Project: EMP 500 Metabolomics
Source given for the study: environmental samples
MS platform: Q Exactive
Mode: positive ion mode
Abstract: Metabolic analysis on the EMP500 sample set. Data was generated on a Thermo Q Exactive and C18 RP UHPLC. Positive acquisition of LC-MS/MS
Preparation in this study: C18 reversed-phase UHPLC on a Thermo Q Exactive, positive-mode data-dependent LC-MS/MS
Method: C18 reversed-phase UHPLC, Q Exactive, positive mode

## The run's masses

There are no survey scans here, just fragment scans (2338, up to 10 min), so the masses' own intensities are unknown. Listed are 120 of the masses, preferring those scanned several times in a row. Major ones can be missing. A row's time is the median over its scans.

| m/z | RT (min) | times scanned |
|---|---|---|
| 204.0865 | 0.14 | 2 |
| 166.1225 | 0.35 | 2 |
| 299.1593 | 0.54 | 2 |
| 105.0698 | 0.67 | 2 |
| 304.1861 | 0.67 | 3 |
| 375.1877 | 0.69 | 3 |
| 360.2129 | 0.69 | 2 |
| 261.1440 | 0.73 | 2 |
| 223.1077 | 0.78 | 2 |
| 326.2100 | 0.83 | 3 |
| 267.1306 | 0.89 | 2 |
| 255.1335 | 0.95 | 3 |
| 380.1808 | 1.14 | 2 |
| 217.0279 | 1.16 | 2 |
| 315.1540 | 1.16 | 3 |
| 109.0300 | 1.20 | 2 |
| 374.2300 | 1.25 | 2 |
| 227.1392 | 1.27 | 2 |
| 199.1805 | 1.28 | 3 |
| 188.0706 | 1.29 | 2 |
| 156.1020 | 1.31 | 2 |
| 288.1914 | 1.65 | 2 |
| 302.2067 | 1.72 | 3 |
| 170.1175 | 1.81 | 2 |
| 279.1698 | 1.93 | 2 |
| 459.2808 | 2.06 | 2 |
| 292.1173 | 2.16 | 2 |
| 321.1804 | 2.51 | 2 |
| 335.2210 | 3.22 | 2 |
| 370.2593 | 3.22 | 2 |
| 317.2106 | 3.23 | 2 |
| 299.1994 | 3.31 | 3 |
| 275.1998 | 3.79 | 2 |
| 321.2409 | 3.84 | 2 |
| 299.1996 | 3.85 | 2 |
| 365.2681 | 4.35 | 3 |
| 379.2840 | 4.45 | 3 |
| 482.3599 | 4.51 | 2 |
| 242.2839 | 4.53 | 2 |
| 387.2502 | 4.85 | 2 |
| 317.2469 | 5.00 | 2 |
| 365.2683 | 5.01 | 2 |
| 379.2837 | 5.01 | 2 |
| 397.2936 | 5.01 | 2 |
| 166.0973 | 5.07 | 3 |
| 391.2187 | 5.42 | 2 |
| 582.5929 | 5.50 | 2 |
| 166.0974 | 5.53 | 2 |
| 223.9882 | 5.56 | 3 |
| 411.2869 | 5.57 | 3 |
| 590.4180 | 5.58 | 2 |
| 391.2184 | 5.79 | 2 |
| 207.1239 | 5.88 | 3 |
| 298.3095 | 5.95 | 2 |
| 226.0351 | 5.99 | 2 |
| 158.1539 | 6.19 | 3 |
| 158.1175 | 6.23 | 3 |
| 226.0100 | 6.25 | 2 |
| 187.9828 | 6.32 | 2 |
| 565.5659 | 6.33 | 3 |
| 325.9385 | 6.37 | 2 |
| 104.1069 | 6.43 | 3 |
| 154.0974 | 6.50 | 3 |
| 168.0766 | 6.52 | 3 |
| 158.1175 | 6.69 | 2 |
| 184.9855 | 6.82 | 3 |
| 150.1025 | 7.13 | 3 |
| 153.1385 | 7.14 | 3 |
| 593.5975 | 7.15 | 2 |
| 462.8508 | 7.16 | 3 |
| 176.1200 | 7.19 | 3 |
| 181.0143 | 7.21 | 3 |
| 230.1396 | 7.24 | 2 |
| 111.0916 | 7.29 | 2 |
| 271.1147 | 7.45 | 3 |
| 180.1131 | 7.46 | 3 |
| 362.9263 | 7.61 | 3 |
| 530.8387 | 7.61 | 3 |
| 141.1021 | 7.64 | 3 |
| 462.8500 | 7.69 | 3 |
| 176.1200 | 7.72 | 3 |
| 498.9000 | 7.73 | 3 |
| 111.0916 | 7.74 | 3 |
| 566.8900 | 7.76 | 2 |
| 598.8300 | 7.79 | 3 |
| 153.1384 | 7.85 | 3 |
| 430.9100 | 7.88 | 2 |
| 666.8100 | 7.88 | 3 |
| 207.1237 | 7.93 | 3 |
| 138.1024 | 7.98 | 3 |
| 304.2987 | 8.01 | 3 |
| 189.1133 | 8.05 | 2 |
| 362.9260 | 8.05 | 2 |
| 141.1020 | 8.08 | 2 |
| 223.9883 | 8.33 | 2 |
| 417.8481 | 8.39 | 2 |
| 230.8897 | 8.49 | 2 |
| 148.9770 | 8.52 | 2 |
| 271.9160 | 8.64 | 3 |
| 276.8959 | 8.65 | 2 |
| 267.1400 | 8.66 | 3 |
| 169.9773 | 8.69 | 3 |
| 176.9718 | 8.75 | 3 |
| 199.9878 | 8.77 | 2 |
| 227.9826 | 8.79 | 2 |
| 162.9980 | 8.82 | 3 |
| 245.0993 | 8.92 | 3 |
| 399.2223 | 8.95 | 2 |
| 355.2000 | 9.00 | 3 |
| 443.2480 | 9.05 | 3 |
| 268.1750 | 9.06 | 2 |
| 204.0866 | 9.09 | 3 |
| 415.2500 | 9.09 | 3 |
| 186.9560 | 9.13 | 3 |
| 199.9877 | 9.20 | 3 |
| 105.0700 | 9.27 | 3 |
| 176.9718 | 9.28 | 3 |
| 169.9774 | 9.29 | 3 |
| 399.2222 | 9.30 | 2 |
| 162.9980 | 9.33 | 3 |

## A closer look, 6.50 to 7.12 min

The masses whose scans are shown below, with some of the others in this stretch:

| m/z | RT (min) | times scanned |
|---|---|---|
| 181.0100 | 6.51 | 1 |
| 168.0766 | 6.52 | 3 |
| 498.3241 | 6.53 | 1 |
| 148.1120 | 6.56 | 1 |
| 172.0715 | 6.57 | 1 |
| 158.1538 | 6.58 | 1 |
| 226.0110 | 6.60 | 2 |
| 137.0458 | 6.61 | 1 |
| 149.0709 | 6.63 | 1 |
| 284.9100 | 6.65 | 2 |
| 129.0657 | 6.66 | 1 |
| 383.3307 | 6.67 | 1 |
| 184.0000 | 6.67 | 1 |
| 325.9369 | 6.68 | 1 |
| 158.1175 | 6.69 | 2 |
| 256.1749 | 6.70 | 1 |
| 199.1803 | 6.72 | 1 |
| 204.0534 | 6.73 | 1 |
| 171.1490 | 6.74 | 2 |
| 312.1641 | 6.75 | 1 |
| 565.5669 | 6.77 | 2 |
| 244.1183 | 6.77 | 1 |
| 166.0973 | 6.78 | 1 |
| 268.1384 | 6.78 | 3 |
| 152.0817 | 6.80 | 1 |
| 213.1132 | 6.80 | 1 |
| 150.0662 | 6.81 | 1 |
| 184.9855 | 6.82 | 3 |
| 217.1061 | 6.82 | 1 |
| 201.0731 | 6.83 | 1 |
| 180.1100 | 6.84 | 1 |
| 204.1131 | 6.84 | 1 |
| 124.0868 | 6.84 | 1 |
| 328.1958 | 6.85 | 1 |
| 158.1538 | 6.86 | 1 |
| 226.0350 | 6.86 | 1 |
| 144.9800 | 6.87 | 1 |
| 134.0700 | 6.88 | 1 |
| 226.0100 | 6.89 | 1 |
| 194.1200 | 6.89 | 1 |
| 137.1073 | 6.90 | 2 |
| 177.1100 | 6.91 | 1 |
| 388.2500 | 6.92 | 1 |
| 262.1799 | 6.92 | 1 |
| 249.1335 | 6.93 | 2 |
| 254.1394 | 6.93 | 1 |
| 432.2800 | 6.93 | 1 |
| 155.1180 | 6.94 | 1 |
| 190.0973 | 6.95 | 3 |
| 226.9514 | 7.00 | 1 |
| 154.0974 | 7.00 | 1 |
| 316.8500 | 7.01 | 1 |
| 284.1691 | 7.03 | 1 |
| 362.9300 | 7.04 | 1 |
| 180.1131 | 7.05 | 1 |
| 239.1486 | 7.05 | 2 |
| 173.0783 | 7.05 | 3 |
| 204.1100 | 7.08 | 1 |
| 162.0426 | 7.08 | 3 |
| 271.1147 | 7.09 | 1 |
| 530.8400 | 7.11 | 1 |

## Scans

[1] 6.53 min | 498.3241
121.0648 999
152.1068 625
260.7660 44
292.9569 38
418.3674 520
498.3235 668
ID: Neutral losses: SO3 to 418.3674. Tentative formulas, best first: C27H48NO5S+ 0.77. If right, neutral C27H47NO5S, [M+H]+. Assuming C27H48NO5S+: fragment formulas: 418.3674 C27H48NO2+, 152.1068 C9H14NO+, 121.0648 C8H9O+.

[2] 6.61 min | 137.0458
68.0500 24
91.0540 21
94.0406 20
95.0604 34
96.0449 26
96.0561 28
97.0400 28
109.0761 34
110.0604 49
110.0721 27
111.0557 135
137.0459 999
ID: Tentative composition C5H5N4O+.

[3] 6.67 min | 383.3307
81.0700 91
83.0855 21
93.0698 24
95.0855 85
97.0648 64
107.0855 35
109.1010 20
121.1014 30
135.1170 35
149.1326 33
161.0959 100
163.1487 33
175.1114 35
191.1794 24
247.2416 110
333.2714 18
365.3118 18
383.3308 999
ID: C27H43O+; most likely C27H42O as [M+H]+. No structure assigned. Likely class: Steroids and steroid derivatives.
Fragment ions: 81.0700 C6H9+; 83.0855 C6H11+; 93.0698 C7H9+; 95.0855 C7H11+; 97.0648 C6H9O+; 107.0855 C8H11+; 109.1010 C8H13+; 121.1014 C9H13+; 135.1170 C10H15+; 149.1326 C11H17+; 161.0959 C11H13O+; 163.1487 C12H19+; 175.1114 C12H15O+; 191.1794 C14H23+; 247.2416 C18H31+; 383.3308 C27H43O+ (precursor)
Structure candidates for C27H42O [M+H]+, most likely first: 0.20 3,5-cholestadien-7-one, CC(C)CCCC(C)C1CCC2C3C(=O)C=C4C=CCCC4(C)C3CCC12C; 0.18 CC(C)CCCC(C)C1CCC2C3=CC=C4CC(=O)CCC4(C)C3CCC21C; 0.62 other

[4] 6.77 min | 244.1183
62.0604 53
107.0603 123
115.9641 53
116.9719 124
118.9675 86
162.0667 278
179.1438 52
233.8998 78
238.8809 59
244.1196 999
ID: Small ions: 107.0603 C6H7N2+, 62.0604 C2H8NO+.

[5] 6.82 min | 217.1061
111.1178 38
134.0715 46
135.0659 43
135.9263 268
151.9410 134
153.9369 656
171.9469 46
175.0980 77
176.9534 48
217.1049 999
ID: Likely inorganic or metal-containing ion.

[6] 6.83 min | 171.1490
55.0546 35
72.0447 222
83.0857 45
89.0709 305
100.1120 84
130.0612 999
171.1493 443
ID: C9H19N2O+; most likely C9H18N2O as [M+H]+. No structure assigned. Much of the strong signal is not assigned to this ion.

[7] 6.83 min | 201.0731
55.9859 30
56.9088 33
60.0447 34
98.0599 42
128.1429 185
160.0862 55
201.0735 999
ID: Small ions: 60.0447 C2H6NO+.

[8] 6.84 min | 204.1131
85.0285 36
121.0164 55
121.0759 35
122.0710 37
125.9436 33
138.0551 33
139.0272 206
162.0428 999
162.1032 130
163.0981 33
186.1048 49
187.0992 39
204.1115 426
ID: Tentative composition C11H14N3O+. The call may need more than this one scan. Much of the strong signal is not assigned to this ion.

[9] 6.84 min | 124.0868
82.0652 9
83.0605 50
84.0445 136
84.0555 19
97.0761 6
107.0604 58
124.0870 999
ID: Composition C6H10N3+; not identified further.

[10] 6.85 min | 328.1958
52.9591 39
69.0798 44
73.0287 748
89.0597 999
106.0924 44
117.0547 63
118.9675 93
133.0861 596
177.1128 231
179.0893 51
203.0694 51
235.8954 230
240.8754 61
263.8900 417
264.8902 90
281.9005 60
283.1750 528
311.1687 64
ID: Likely O=COCCOCCOCCOCCOCCOCCO (C13H26O8, [M+NH4]+). Likely class: Carboxylic acids and derivatives.
Fragment ions: 73.0287 C3H5O2+; 89.0597 C4H9O2+ (piece *CCOCCO); 117.0547 C5H9O3+; 133.0861 C6H13O3+ (piece *CCOCCOCCO); 177.1128 C8H17O4+ (piece *CCOCCOCCOCCO); 283.1750 C12H27O7+ (CH3NO lost); 311.1687 C13H27O8+ (NH3 lost)
Structure candidates for C13H26O8 [M+NH4]+, most likely first: 0.73 O=COCCOCCOCCOCCOCCOCCO; 0.27 other

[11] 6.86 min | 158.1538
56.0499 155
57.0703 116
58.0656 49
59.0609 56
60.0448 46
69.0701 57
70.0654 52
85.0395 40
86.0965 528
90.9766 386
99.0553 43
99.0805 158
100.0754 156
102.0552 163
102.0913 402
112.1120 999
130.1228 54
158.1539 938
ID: C9H20NO+; most likely C9H19NO as [M+H]+. No structure assigned.
Fragment ions: 56.0499 C3H6N+; 57.0703 C4H9+; 58.0656 C3H8N+; 60.0448 C2H6NO+ (C7H14 lost); 69.0701 C5H9+ (C4H11NO lost); 70.0654 C4H8N+ (C5H12O lost); 86.0965 C5H12N+ (C4H8O lost); 99.0805 C6H11O+ (C3H9N lost); 100.0754 C5H10NO+ (C4H10 lost); 102.0913 C5H12NO+ (C4H8 lost); 112.1120 C7H14N+ (C2H6O lost); 130.1228 C7H16NO+ (C2H4 lost); 158.1539 C9H20NO+ (precursor)

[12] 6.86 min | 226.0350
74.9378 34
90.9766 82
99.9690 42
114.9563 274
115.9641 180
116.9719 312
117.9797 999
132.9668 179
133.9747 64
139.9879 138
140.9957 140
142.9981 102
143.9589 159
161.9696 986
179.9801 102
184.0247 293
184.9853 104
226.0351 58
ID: Likely inorganic or metal-containing ion. A better scan would help confirm this.

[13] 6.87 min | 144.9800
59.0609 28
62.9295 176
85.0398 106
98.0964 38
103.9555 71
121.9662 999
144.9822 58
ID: Likely inorganic or metal-containing ion. A better scan would help confirm this.

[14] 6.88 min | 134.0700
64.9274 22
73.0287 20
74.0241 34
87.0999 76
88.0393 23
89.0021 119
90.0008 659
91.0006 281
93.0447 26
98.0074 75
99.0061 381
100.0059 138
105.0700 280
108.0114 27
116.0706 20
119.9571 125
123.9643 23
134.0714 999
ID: Small ions: 74.0241 C2H4NO2+.

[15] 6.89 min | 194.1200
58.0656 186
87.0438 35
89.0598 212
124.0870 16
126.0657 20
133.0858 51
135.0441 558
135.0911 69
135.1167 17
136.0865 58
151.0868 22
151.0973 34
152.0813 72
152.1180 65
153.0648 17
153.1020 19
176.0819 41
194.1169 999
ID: C11H16NO2+; most likely C11H15NO2 as [M+H]+. No structure assigned.
Fragment ions: 58.0656 C3H8N+; 87.0438 C4H7O2+; 135.0441 C8H7O2+ (C3H9N lost); 194.1169 C11H16NO2+ (precursor)

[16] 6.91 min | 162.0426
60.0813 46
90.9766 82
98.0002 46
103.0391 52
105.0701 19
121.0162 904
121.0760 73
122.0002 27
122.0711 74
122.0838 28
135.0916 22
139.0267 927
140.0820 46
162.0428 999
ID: Composition C6H9KN3+; not identified further. This ion alone may not settle the call.

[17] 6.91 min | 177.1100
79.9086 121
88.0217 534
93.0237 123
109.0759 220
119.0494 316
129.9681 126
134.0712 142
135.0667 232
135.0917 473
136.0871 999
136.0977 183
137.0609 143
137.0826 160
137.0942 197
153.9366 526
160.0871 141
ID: Small ions: 109.0759 C6H9N2+.

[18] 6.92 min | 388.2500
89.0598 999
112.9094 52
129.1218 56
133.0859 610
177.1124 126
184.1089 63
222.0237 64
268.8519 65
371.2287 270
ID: Small ions: 133.0859 C6H13O3+, 89.0598 C4H9O2+. Often a marker: 133.0859 (polyethylene glycol unit), 89.0598 (polyethylene glycol unit); isomers are possible. Tentative formulas, best first: C20H38NO4S+ 0.29.

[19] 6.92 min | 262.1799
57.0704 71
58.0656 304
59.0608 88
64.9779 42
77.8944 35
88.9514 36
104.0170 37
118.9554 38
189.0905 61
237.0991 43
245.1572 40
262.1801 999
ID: Tentative composition C16H24NO2+. A better scan would help confirm this.
Fragment ions: 57.0704 C4H9+; 58.0656 C3H8N+; 189.0905 C12H13O2+ (C4H11N lost); 262.1801 C16H24NO2+ (precursor)

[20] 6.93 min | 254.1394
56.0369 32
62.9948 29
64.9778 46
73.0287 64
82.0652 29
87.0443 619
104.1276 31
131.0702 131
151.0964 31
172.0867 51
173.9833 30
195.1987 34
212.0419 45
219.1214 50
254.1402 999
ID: Small ions: 172.0867 C10H10N3+, 131.0702 C6H11O3+, 87.0443 C4H7O2+, 73.0287 C3H5O2+. Tentative formulas, best first: C13H20NO4+ 0.28.

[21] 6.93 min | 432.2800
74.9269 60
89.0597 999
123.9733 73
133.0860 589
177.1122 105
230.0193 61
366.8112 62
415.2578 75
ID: Likely Nonaethylene glycol, OCCOCCOCCOCCOCCOCCOCCOCCOCCO (C18H38O10, [M+NH4]+). Likely class: Organooxygen compounds.
Fragment ions: 89.0597 C4H9O2+ (piece *CCOCCO); 133.0860 C6H13O3+ (piece *CCOCCOCCO); 177.1122 C8H17O4+ (piece *CCOCCOCCOCCO)
Structure candidates for C18H38O10 [M+NH4]+, most likely first: 0.86 Nonaethylene glycol, OCCOCCOCCOCCOCCOCCOCCOCCOCCO; 0.14 other

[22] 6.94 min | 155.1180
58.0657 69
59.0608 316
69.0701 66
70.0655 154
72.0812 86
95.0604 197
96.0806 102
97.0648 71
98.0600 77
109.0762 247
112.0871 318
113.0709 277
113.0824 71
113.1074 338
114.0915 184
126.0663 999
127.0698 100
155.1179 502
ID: C8H15N2O+; most likely C8H14N2O as [M+H]+. No structure assigned.
Fragment ions: 58.0657 C3H8N+ (C5H7NO lost); 59.0608 C2H7N2+ (C6H8O lost); 69.0701 C5H9+ (C3H6N2O lost); 70.0655 C4H8N+ (C4H7NO lost); 72.0812 C4H10N+ (C4H5NO lost); 95.0604 C5H7N2+ (C3H8O lost); 96.0806 C6H10N+ (C2H5NO lost); 97.0648 C6H9O+ (C2H6N2 lost); 98.0600 C5H8NO+ (C3H7N lost); 109.0762 C6H9N2+ (C2H6O lost); 113.0709 C5H9N2O+ (C3H6 lost); 113.1074 C6H13N2+ (C2H2O lost); 114.0915 C6H12NO+ (C2H3N lost); 155.1179 C8H15N2O+ (precursor)

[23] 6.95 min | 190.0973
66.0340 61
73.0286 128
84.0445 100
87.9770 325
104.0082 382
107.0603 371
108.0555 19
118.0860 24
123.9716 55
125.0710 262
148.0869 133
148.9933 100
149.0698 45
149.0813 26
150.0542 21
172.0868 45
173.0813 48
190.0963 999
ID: Tentative composition C10H12N3O+.

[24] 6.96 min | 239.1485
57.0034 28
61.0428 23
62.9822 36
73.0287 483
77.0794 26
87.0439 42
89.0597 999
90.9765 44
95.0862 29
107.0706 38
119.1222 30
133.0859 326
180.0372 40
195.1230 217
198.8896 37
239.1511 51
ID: Likely pentaethylene glycol, OCCOCCOCCOCCOCCO (C10H22O6, [M+H]+). Likely class: Organooxygen compounds.
Fragment ions: 73.0287 C3H5O2+; 87.0439 C4H7O2+; 89.0597 C4H9O2+ (piece *CCOCCO); 133.0859 C6H13O3+ (piece *CCOCCOCCO); 195.1230 C8H19O5+ (C2H4O lost); 239.1511 C10H23O6+ (precursor)
Structure candidates for C10H22O6 [M+H]+, most likely first: 0.87 pentaethylene glycol, OCCOCCOCCOCCOCCO; 0.13 other

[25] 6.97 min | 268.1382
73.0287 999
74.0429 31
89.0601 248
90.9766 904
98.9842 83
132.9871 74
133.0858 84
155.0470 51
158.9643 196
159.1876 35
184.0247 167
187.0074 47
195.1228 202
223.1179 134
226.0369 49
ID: C10H22NO7+; most likely C10H18O7 as [M+NH4]+. No structure assigned. Likely class: Carboxylic acids and derivatives. A better scan would help confirm this.
Fragment ions: 73.0287 C3H5O2+; 89.0601 C4H9O2+; 133.0858 C6H13O3+; 195.1228 C8H19O5+ (C2H3NO2 lost); 223.1179 C9H19O6+ (CH3NO lost)
Structure candidates for C10H18O7 [M+NH4]+, most likely first: 0.40 2-[2-[2-(2-formyloxyethoxy)ethoxy]ethoxy]ethyl formate, O=COCCOCCOCCOCCOC=O; 0.05 O=CC(=O)OCCOCCOCCOCCO (in silico); 0.55 other

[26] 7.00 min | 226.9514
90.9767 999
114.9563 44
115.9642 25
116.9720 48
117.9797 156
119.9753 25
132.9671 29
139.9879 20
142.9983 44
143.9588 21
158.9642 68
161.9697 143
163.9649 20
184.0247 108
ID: Likely salt cluster ion.

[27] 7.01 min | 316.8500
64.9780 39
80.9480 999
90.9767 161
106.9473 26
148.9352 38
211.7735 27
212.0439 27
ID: Likely inorganic or metal-containing ion.

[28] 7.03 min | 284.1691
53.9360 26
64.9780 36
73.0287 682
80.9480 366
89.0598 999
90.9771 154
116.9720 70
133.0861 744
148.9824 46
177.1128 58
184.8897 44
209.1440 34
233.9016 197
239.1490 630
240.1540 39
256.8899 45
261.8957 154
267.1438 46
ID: C11H26NO7+; most likely C11H22O7 as [M+NH4]+. No structure assigned. Likely class: Carboxylic acids and derivatives.
Fragment ions: 73.0287 C3H5O2+; 89.0598 C4H9O2+; 133.0861 C6H13O3+; 177.1128 C8H17O4+; 239.1490 C10H23O6+ (CH3NO lost); 267.1438 C11H23O7+ (NH3 lost)
Structure candidates for C11H22O7 [M+NH4]+, most likely first: 0.18 O=COCCOCCOCCOCCOCCO (in silico); 0.82 other

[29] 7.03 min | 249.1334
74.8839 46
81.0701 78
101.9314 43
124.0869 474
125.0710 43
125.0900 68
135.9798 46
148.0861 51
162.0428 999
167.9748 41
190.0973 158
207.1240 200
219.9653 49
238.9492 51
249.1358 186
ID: Neutral losses: C2H2O to 207.1240. Small ions: 124.0869 C6H10N3+, 81.0701 C6H9+. Tentative formulas, best first: C12H17N4O2+ 0.15.

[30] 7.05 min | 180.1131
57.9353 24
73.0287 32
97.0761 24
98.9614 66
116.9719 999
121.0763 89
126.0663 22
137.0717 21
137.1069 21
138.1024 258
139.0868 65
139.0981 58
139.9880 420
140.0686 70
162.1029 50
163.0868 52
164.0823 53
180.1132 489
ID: C9H14N3O+; most likely C9H13N3O as [M+H]+. No structure assigned. Much of the strong signal is not assigned to this ion.

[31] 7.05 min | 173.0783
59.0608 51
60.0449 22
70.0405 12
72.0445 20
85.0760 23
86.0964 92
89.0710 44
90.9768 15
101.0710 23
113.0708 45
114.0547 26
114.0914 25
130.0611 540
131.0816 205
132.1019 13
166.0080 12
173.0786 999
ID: Small ions: 131.0816 C5H11N2O2+, 113.0708 C5H9N2O+.

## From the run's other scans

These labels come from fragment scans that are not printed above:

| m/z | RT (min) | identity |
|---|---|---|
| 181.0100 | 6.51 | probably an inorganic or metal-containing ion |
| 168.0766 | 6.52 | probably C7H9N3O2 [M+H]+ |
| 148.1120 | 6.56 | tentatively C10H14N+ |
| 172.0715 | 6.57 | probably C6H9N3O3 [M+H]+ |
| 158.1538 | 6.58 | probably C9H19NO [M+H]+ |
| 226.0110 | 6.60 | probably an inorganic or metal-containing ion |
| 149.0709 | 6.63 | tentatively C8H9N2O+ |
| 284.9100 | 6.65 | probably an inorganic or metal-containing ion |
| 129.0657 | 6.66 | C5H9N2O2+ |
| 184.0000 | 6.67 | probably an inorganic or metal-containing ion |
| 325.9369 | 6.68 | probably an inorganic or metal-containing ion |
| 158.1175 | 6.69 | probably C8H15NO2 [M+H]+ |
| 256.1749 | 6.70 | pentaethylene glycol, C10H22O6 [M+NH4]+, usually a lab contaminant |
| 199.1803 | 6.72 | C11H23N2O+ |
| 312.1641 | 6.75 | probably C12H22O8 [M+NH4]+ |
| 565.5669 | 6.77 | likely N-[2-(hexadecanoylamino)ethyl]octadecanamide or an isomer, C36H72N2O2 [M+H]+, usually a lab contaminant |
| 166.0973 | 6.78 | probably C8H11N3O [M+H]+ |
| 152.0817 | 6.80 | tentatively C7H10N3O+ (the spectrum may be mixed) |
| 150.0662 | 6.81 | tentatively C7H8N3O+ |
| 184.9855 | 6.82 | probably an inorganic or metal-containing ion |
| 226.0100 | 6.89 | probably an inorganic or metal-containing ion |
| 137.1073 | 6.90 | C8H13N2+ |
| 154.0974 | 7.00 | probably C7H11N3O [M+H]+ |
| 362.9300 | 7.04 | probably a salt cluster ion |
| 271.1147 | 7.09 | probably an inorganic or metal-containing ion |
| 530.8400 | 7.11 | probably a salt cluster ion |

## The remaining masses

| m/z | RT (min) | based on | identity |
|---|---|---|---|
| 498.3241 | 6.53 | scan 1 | unlabelled |
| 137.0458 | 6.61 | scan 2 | tentatively C5H5N4O+ |
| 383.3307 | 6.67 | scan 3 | probably C27H42O [M+H]+ |
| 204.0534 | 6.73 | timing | probably [M+K]+ of the molecule that gives 166.0973 (C8H11N3O) |
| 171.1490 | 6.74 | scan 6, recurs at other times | probably C9H18N2O [M+H]+ (the spectrum may be mixed) (perhaps background, or a peak's tail) |
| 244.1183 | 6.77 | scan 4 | unlabelled |
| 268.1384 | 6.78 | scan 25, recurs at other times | probably C10H18O7 [M+NH4]+ (perhaps background, or a peak's tail) |
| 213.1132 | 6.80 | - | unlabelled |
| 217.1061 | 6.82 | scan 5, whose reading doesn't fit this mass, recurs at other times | unlabelled (perhaps background, or a peak's tail) |
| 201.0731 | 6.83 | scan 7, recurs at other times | unlabelled (perhaps background, or a peak's tail) |
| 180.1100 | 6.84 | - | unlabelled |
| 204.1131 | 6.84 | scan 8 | tentatively C11H14N3O+ (the spectrum may be mixed) |
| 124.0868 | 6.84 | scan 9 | probably C6H10N3+ |
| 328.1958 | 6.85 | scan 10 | likely O=COCCOCCOCCOCCOCCOCCO, C13H26O8 [M+NH4]+, usually a lab contaminant |
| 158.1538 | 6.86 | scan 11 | probably C9H19NO [M+H]+ |
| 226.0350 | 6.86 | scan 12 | probably an inorganic or metal-containing ion |
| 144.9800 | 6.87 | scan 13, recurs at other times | probably an inorganic or metal-containing ion (perhaps background, or a peak's tail) |
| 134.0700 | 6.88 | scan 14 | unlabelled |
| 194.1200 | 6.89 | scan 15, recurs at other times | probably C11H15NO2 [M+H]+ (perhaps background, or a peak's tail) |
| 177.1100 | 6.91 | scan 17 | unlabelled |
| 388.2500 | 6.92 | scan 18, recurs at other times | unlabelled (perhaps background, or a peak's tail) |
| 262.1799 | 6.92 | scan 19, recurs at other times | tentatively C16H24NO2+ (perhaps background, or a peak's tail) |
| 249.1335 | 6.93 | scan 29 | unlabelled |
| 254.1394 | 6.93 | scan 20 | unlabelled |
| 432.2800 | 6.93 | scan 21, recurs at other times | likely Nonaethylene glycol, C18H38O10 [M+NH4]+, usually a lab contaminant (perhaps background, or a peak's tail) |
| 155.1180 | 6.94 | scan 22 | probably C8H14N2O [M+H]+ |
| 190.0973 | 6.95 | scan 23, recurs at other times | tentatively C10H12N3O+ (perhaps background, or a peak's tail) |
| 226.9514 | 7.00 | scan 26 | probably a salt cluster ion |
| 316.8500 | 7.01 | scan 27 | probably an inorganic or metal-containing ion |
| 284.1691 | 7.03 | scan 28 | probably C11H22O7 [M+NH4]+ |
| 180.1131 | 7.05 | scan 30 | probably C9H13N3O [M+H]+ (the spectrum may be mixed) |
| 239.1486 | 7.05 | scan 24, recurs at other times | likely pentaethylene glycol, C10H22O6 [M+H]+, usually a lab contaminant (perhaps background, or a peak's tail) |
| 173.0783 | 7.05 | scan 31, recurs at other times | unlabelled (perhaps background, or a peak's tail) |
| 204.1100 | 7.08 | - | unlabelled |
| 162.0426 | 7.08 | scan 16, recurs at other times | probably C6H9KN3+ (perhaps background, or a peak's tail) |

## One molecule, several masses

- At 6.78 min, 2 masses probably come from one molecule, C8H11N3O: 166.0973 [M+H]+ and 204.0534 [M+K]+.